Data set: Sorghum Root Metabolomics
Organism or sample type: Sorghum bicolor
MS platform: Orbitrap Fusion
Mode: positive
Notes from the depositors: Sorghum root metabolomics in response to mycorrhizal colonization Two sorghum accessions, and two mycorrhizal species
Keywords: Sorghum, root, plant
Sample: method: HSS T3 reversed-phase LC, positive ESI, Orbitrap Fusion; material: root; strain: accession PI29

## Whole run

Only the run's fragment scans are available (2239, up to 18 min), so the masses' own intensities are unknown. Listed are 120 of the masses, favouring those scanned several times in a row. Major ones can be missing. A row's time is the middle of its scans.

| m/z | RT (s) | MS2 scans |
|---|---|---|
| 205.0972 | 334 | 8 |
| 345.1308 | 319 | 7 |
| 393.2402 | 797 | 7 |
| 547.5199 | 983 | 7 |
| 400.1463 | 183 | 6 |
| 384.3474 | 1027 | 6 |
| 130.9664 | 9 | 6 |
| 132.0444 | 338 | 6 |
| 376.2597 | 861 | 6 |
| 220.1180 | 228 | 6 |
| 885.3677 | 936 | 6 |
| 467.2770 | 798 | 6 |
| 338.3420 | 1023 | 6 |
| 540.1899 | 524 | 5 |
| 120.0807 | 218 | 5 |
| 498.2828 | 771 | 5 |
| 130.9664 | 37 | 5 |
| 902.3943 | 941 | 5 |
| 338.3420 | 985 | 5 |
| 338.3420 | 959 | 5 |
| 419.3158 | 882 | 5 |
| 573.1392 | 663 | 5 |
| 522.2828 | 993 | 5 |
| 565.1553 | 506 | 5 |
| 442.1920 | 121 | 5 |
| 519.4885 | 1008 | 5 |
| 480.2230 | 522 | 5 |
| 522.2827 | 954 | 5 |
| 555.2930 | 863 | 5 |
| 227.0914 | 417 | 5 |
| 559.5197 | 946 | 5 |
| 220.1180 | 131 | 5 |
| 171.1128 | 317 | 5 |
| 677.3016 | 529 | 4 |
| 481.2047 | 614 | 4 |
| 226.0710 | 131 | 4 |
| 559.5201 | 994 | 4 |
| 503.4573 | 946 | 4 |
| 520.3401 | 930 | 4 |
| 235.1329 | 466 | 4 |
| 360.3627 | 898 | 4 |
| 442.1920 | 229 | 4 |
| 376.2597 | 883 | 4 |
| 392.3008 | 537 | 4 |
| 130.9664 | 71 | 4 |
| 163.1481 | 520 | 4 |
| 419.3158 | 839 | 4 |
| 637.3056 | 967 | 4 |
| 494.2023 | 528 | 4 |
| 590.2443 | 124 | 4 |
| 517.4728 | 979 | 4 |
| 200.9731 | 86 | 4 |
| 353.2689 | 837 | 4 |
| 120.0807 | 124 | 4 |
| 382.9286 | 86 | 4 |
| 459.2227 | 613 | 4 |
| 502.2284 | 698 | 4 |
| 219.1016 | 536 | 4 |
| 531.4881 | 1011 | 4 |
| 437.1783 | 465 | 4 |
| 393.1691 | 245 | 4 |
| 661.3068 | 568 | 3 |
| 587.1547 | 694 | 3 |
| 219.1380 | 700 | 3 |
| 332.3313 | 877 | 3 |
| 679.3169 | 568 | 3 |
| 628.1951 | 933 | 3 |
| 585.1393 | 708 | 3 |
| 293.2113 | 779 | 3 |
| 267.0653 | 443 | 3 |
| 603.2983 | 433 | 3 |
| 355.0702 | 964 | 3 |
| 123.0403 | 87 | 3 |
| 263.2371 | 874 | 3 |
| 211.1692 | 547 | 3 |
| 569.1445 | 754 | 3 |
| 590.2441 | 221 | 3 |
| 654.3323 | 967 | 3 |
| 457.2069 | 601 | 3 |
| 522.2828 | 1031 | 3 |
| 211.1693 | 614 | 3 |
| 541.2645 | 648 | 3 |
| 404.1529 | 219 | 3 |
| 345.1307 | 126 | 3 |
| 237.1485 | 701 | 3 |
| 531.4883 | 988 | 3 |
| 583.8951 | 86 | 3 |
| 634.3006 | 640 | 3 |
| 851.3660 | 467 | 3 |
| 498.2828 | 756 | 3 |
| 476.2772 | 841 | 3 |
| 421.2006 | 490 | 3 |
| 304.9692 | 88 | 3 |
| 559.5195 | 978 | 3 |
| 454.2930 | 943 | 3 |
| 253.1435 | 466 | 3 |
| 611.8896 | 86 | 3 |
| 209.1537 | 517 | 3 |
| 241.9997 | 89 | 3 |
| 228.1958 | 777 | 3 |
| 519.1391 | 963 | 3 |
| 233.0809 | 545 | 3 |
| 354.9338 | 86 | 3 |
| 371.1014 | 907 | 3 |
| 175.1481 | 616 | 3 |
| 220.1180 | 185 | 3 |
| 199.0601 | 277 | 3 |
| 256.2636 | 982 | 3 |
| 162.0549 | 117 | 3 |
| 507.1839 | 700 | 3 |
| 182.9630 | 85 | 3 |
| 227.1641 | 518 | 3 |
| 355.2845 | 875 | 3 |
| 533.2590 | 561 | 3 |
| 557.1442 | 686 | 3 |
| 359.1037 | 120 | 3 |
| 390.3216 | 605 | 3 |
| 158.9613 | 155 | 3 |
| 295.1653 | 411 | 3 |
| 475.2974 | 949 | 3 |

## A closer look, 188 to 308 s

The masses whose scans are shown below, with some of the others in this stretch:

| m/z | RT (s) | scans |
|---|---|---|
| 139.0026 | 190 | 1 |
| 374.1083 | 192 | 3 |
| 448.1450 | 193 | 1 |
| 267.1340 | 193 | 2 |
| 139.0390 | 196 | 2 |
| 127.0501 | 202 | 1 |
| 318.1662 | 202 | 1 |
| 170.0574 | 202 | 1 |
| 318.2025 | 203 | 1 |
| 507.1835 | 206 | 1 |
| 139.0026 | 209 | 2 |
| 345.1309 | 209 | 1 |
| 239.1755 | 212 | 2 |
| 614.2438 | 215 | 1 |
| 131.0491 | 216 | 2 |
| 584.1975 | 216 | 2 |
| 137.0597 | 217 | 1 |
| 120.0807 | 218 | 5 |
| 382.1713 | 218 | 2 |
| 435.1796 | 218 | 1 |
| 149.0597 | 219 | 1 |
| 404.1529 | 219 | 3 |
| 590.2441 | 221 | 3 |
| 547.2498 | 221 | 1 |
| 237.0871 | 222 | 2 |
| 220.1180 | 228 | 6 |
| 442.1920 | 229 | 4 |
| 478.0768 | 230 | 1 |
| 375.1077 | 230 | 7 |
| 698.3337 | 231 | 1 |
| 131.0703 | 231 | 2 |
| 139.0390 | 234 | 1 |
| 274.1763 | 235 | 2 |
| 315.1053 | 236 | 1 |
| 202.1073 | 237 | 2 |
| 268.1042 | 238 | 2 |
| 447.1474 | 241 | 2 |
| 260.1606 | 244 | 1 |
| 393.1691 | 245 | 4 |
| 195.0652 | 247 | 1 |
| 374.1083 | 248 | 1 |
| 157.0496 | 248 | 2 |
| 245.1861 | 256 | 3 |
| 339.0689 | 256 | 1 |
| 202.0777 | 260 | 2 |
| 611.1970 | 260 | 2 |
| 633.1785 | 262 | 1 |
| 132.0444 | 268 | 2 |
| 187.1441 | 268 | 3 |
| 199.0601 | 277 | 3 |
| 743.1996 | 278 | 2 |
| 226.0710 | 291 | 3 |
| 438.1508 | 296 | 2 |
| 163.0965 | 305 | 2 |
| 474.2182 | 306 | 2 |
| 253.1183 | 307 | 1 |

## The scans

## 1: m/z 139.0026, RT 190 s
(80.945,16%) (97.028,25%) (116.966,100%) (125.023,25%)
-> Likely inorganic or metal-containing ion. Estimated probability 0.80.

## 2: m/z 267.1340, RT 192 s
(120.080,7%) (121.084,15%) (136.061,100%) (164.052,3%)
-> Tentative composition C13H19N2O4+. This scan alone may not settle the call.

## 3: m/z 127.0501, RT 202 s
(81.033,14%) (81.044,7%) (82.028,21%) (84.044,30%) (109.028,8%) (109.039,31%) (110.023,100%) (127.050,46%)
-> Likely Thymine, Cc1cnc(O)nc1O (C5H6N2O2, [M+H]+). Estimated probability 0.88.
Peak formulas, by exact mass:
  81.044 = C4H5N2+ (CH2O2 lost)
  82.028 = C4H4NO+ (CH3NO lost)
  84.044 = C4H6NO+ (HNCO lost)
  109.039 = C5H5N2O+ (H2O lost)
  110.023 = C5H4NO2+ (NH3 lost)
  127.050 = C5H7N2O2+ (precursor)
Possible structures for C5H6N2O2 [M+H]+ (probability):
  Thymine, Cc1cnc(O)nc1O, p=0.88
  other, p=0.12

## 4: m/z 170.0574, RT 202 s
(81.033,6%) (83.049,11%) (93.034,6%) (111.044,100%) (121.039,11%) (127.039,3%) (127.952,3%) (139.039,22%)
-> Fragments with one fitting formula: 139.039 C7H7O3+, 111.044 C6H7O2+, 81.033 C5H5O+. Formula candidates: C4H13NO4P+, score 0.21.

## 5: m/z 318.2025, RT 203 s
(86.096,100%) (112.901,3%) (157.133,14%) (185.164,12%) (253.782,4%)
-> Tentative composition C14H28N3O5+. Estimated probability 0.75.
Peak formulas, by exact mass:
  86.096 = C5H12N+
  157.133 = C8H17N2O+
  185.164 = C10H21N2O+
Possible structures for C14H27N3O5 [M+H]+ (probability):
  Leu-Val-Ser, CC(C)CC(N)C(=O)NC(C(=O)NC(CO)C(=O)O)C(C)C, p=0.24
  other, p=0.76

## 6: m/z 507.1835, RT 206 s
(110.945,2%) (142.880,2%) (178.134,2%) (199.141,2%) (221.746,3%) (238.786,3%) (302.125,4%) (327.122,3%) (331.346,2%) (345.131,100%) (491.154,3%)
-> Tentative composition C23H32NaO11+. Estimated probability 0.51.
Peak formulas, by exact mass:
  345.131 = C17H22NaO6+

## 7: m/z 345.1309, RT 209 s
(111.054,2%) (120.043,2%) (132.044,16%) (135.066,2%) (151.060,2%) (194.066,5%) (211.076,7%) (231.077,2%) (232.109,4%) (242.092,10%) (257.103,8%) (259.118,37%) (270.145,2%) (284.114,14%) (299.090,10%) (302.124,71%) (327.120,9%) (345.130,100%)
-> Reads as calcium adduct ion (CaC11H26N2O6Na+). Estimated probability 0.56.

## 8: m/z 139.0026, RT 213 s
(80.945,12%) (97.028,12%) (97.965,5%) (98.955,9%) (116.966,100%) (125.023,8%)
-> Likely inorganic or metal-containing ion. Estimated probability 0.80.

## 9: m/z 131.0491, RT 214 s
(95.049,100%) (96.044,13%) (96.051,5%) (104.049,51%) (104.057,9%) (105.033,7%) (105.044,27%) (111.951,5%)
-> Ion formula C9H7O+; adduct and structure open. This scan alone may not settle the call.

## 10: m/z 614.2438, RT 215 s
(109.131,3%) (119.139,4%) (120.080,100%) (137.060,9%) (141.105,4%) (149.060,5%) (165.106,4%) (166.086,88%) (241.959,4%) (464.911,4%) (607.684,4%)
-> Fragments with one fitting formula: 166.086 C9H12NO2+, 137.060 C8H9O2+, 120.080 C8H10N+. Commonly read as 120.080 (phenylalanine immonium), though other structures fit.

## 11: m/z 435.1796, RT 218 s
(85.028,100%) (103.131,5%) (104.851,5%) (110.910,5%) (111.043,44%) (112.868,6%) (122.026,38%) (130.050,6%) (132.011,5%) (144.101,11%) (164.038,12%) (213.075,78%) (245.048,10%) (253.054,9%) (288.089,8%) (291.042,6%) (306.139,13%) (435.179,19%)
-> Fragments with one fitting formula: 144.101 C7H14NO2+, 111.043 C6H7O2+, 85.028 C4H5O2+. Formula candidates: C18H31N2O8S+, score 0.22.

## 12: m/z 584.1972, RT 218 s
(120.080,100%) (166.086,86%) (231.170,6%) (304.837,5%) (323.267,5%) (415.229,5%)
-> Fragments with one fitting formula: 166.086 C9H12NO2+, 120.080 C8H10N+. Commonly read as 120.080 (phenylalanine immonium), though other structures fit.

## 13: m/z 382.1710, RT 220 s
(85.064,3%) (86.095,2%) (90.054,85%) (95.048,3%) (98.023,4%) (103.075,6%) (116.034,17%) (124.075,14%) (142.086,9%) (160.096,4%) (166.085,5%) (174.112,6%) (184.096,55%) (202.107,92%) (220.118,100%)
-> [M+H]+ of C15H27NO10; a weak lead is CC(C)(COC1OC(CO)C(O)C(O)C1O)C(O)C(=O)NCCC(=O)O or something close to it. Estimated probability 0.68. Likely class: Fatty Acyls.
Peak formulas, by exact mass:
  90.054 = C3H8NO2+
  98.023 = C4H4NO2+
  103.075 = C5H11O2+
  116.034 = C4H6NO3+
  124.075 = C7H10NO+
  142.086 = C7H12NO2+
  166.085 = C9H12NO2+
  174.112 = C8H16NO3+
  184.096 = C9H14NO3+
  202.107 = C9H16NO4+
  220.118 = C9H18NO5+
Possible structures for C15H27NO10 [M+H]+ (probability):
  CC(C)(COC1OC(CO)C(O)C(O)C1O)C(O)C(=O)NCCC(=O)O, p=0.20
  other, p=0.80

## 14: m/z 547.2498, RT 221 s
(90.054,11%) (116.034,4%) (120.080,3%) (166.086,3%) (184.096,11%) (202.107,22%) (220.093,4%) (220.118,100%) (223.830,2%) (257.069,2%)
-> Formula candidates: C24H39N2O12+, score 0.69. If C24H39N2O12+: fragment formulas: 220.118 C9H18NO5+, 202.107 C9H16NO4+, 184.096 C9H14NO3+, 90.054 C3H8NO2+.

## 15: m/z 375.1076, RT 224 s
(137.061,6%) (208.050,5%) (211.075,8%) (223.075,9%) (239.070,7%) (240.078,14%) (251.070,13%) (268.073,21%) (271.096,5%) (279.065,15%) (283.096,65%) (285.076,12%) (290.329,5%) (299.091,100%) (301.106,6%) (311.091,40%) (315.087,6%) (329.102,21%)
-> Likely formula C19H18O8 ([M+H]+, ion C19H19O8+). Estimated probability 0.86.
Peak formulas, by exact mass:
  211.075 = C14H11O2+
  223.075 = C15H11O2+
  239.070 = C15H11O3+
  251.070 = C16H11O3+
  268.073 = C16H12O4+•
  271.096 = C16H15O4+
  279.065 = C17H11O4+
  283.096 = C17H15O4+ (C2H4O4 lost)
  299.091 = C17H15O5+ (C2H4O3 lost)
  301.106 = C17H17O5+ (C2H2O3 lost)
  311.091 = C18H15O5+ (CH2O2 + H2O lost)
  329.102 = C18H17O6+ (CH2O2 lost)
Possible structures for C19H18O8 [M+H]+ (probability):
  COc1cc(C2Oc3c(OC)cc(C(=O)C(=O)O)cc3C2CO)ccc1O (in silico), p=0.16
  other, p=0.84

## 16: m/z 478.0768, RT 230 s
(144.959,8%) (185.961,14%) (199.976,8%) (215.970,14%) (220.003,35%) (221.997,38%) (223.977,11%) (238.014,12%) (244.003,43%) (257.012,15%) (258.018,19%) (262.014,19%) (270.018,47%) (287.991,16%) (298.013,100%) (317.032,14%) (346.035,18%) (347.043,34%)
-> Reads as iron adduct ion (FeC17H26O12+). Estimated probability 0.84.

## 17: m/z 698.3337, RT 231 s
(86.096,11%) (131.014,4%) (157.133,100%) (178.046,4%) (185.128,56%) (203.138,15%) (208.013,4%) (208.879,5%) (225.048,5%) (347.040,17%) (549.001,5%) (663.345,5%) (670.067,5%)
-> Fragments with one fitting formula: 157.133 C8H17N2O+, 86.096 C5H12N+.

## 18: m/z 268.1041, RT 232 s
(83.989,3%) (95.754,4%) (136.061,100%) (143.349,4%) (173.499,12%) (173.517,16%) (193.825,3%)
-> Ion formula C10H14N5O4+; adduct and structure open. Estimated probability 0.99.
Peak formulas, by exact mass:
  136.061 = C5H6N5+
Possible structures for C10H13N5O4 [M+H]+ (probability):
  2-(hydroxymethyl)-5-(2-imino-1H-purin-9-yl)oxolane-3,4-diol, N=c1nc2c(c[nH]1)ncn2C1OC(CO)C(O)C1O, p=0.12
  Adenosine, Nc1ncnc2c1ncn2C1OC(CO)C(O)C1O, p=0.07
  2-(6-aminopurin-9-yl)oxane-3,4,5-triol, Nc1ncnc2c1ncn2C1OCC(O)C(O)C1O, p=0.04
  other, p=0.77

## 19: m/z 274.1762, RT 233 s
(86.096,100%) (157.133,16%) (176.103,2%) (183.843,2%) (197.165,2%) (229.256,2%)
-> Likely formula C12H23N3O4 ([M+H]+, ion C12H24N3O4+). Estimated probability 0.71.
Peak formulas, by exact mass:
  86.096 = C5H12N+
  157.133 = C8H17N2O+
Possible structures for C12H23N3O4 [M+H]+ (probability):
  Leu-Ala-Ala, CC(C)CC(N)C(=O)NC(C)C(=O)NC(C)C(=O)O, p=0.22
  Ala-Leu-Ala, CC(C)CC(NC(=O)C(C)N)C(=O)NC(C)C(=O)O, p=0.15
  Ala-Ile-Ala, CCC(C)C(NC(=O)C(C)N)C(=O)NC(C)C(=O)O, p=0.08
  Ile-Ala-Ala, CCC(C)C(N)C(=O)NC(C)C(=O)NC(C)C(=O)O, p=0.05
  other, p=0.50

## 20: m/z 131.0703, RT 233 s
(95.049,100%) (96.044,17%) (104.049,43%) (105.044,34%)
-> Likely formula C6H10O3 ([M+H]+, ion C6H11O3+). Estimated probability 0.86.
Peak formulas, by exact mass:
  95.049 = C6H7O+ (2 H2O lost)

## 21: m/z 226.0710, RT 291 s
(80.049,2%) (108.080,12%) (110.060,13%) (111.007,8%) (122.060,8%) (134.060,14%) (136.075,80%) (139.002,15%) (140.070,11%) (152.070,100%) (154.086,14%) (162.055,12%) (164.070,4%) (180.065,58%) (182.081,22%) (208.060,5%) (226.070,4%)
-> Likely formula C10H11NO5 ([M+H]+, ion C10H12NO5+). Estimated probability 0.90.
Peak formulas, by exact mass:
  108.080 = C7H10N+
  110.060 = C6H8NO+
  111.007 = C5H3O3+
  122.060 = C7H8NO+
  134.060 = C8H8NO+ (C2H4O4 lost)
  136.075 = C8H10NO+ (C2H2O4 lost)
  140.070 = C7H10NO2+ (C3H2O3 lost)
  152.070 = C8H10NO2+ (C2H2O3 lost)
  154.086 = C8H12NO2+ (C2O3 lost)
  162.055 = C9H8NO2+ (CH2O2 + H2O lost)
  180.065 = C9H10NO3+ (CH2O2 lost)
  182.081 = C9H12NO3+ (CO2 lost)
  208.060 = C10H10NO4+ (H2O lost)
  226.070 = C10H12NO5+ (precursor)

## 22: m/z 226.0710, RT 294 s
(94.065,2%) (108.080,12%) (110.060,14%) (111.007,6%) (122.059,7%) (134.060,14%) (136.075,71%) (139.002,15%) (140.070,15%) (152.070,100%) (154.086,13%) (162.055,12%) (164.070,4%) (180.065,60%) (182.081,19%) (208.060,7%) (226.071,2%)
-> Likely formula C10H11NO5 ([M+H]+, ion C10H12NO5+). Estimated probability 0.90.
Peak formulas, by exact mass:
  108.080 = C7H10N+
  110.060 = C6H8NO+
  111.007 = C5H3O3+
  122.059 = C7H8NO+
  134.060 = C8H8NO+ (C2H4O4 lost)
  136.075 = C8H10NO+ (C2H2O4 lost)
  140.070 = C7H10NO2+ (C3H2O3 lost)
  152.070 = C8H10NO2+ (C2H2O3 lost)
  154.086 = C8H12NO2+ (C2O3 lost)
  162.055 = C9H8NO2+ (CH2O2 + H2O lost)
  164.070 = C9H10NO2+ (CH2O3 lost)
  180.065 = C9H10NO3+ (CH2O2 lost)
  182.081 = C9H12NO3+ (CO2 lost)
  208.060 = C10H10NO4+ (H2O lost)
  226.071 = C10H12NO5+ (precursor)

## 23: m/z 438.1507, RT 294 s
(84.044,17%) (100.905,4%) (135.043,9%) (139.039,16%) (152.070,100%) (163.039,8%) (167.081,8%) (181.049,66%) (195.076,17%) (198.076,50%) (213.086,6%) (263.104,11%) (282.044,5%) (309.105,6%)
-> Ion formula C19H24N3O9+; adduct and structure open. Estimated probability 0.99. Likely class: Polypeptides.
Peak formulas, by exact mass:
  84.044 = C4H6NO+
  135.043 = C8H7O2+
  139.039 = C7H7O3+
  152.070 = C8H10NO2+
  163.039 = C9H7O3+
  167.081 = C8H11N2O2+
  181.049 = C9H9O4+
  195.076 = C9H11N2O3+
  198.076 = C9H12NO4+
  213.086 = C9H13N2O4+
  263.104 = C16H13N3O+•

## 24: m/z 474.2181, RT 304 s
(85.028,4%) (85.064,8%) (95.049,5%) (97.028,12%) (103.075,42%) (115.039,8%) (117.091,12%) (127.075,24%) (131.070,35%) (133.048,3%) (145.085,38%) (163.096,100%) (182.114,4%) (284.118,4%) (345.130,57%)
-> Likely formula C18H32O13 ([M+NH4]+, ion C18H36NO13+). Estimated probability 0.97.
Peak formulas, by exact mass:
  85.028 = C4H5O2+
  85.064 = C5H9O+
  95.049 = C6H7O+
  97.028 = C5H5O2+
  103.075 = C5H11O2+
  115.039 = C5H7O3+
  117.091 = C6H13O2+
  127.075 = C7H11O2+
  131.070 = C6H11O3+
  145.085 = C7H13O3+
  163.096 = C7H15O4+

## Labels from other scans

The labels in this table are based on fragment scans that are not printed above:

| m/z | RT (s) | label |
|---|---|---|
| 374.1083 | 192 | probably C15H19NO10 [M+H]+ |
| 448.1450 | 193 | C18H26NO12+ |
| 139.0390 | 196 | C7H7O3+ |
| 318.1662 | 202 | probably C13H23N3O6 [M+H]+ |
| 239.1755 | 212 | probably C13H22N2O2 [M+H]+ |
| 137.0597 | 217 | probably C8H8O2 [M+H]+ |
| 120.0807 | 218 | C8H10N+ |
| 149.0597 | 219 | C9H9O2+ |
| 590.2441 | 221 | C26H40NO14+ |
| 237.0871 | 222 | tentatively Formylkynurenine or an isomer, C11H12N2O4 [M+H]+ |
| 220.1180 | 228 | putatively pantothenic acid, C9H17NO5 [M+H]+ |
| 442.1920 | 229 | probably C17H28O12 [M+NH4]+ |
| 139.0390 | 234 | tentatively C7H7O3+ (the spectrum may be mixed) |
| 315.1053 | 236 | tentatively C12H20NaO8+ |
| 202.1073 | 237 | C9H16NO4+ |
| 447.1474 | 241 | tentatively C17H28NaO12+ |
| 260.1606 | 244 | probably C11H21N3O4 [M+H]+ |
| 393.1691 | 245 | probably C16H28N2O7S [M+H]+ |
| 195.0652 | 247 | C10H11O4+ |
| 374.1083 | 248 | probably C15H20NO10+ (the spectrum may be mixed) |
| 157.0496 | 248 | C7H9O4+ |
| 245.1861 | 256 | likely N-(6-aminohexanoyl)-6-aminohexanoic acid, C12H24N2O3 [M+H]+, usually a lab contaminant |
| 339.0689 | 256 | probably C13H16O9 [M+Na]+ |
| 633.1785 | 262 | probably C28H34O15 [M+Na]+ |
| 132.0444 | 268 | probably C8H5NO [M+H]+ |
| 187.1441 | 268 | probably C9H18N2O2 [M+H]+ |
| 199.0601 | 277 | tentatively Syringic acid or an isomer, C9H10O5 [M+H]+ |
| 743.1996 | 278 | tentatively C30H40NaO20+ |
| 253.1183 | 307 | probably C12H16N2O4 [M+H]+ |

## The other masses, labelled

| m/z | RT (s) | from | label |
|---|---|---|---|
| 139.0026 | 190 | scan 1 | probably an inorganic or metal-containing ion |
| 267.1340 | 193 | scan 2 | tentatively C13H19N2O4+ |
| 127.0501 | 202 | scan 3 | likely Thymine, C5H6N2O2 [M+H]+ |
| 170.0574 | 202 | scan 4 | unlabelled |
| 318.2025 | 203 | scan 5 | tentatively C14H28N3O5+ |
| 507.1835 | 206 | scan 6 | tentatively C23H32NaO11+ |
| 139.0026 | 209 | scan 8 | probably an inorganic or metal-containing ion |
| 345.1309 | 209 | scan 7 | probably a calcium adduct ion |
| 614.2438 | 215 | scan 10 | unlabelled |
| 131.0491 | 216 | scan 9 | probably C9H7O+ |
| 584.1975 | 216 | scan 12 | unlabelled |
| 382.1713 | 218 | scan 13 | tentatively CC(C)(COC1OC(CO)C(O)C(O)C1O)C(O)C(=O)NCCC(=O)O or an isomer, C15H27NO10 [M+H]+ |
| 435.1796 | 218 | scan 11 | unlabelled |
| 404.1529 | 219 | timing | probably [M+Na]+ of the molecule that gives 382.1713 (C15H27NO10) |
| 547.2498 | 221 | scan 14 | unlabelled |
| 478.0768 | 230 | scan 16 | probably an iron adduct ion |
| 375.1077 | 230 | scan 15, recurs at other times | probably C19H18O8 [M+H]+ (perhaps background, or a peak's tail) |
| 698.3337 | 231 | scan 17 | unlabelled |
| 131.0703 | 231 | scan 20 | probably C6H10O3 [M+H]+ |
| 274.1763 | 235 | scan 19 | probably C12H23N3O4 [M+H]+ |
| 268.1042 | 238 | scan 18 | C10H14N5O4+ |
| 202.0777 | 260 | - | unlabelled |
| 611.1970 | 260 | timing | probably [M+H]+ of the molecule that gives 633.1785 (C28H34O15) |
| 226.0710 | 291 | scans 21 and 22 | probably C10H11NO5 [M+H]+ |
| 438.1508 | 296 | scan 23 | C19H24N3O9+ |
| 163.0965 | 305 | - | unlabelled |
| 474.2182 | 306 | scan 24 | probably C18H32O13 [M+NH4]+ |

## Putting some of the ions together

- At 218 s, 2 masses probably come from one molecule, tentatively CC(C)(COC1OC(CO)C(O)C(O)C1O)C(O)C(=O)NCCC(=O)O or an isomer (C15H27NO10): 382.1713 [M+H]+ and 404.1529 [M+Na]+.
- At 262 s, 2 masses probably come from one molecule, C28H34O15: 633.1785 [M+Na]+ and 611.1970 [M+H]+.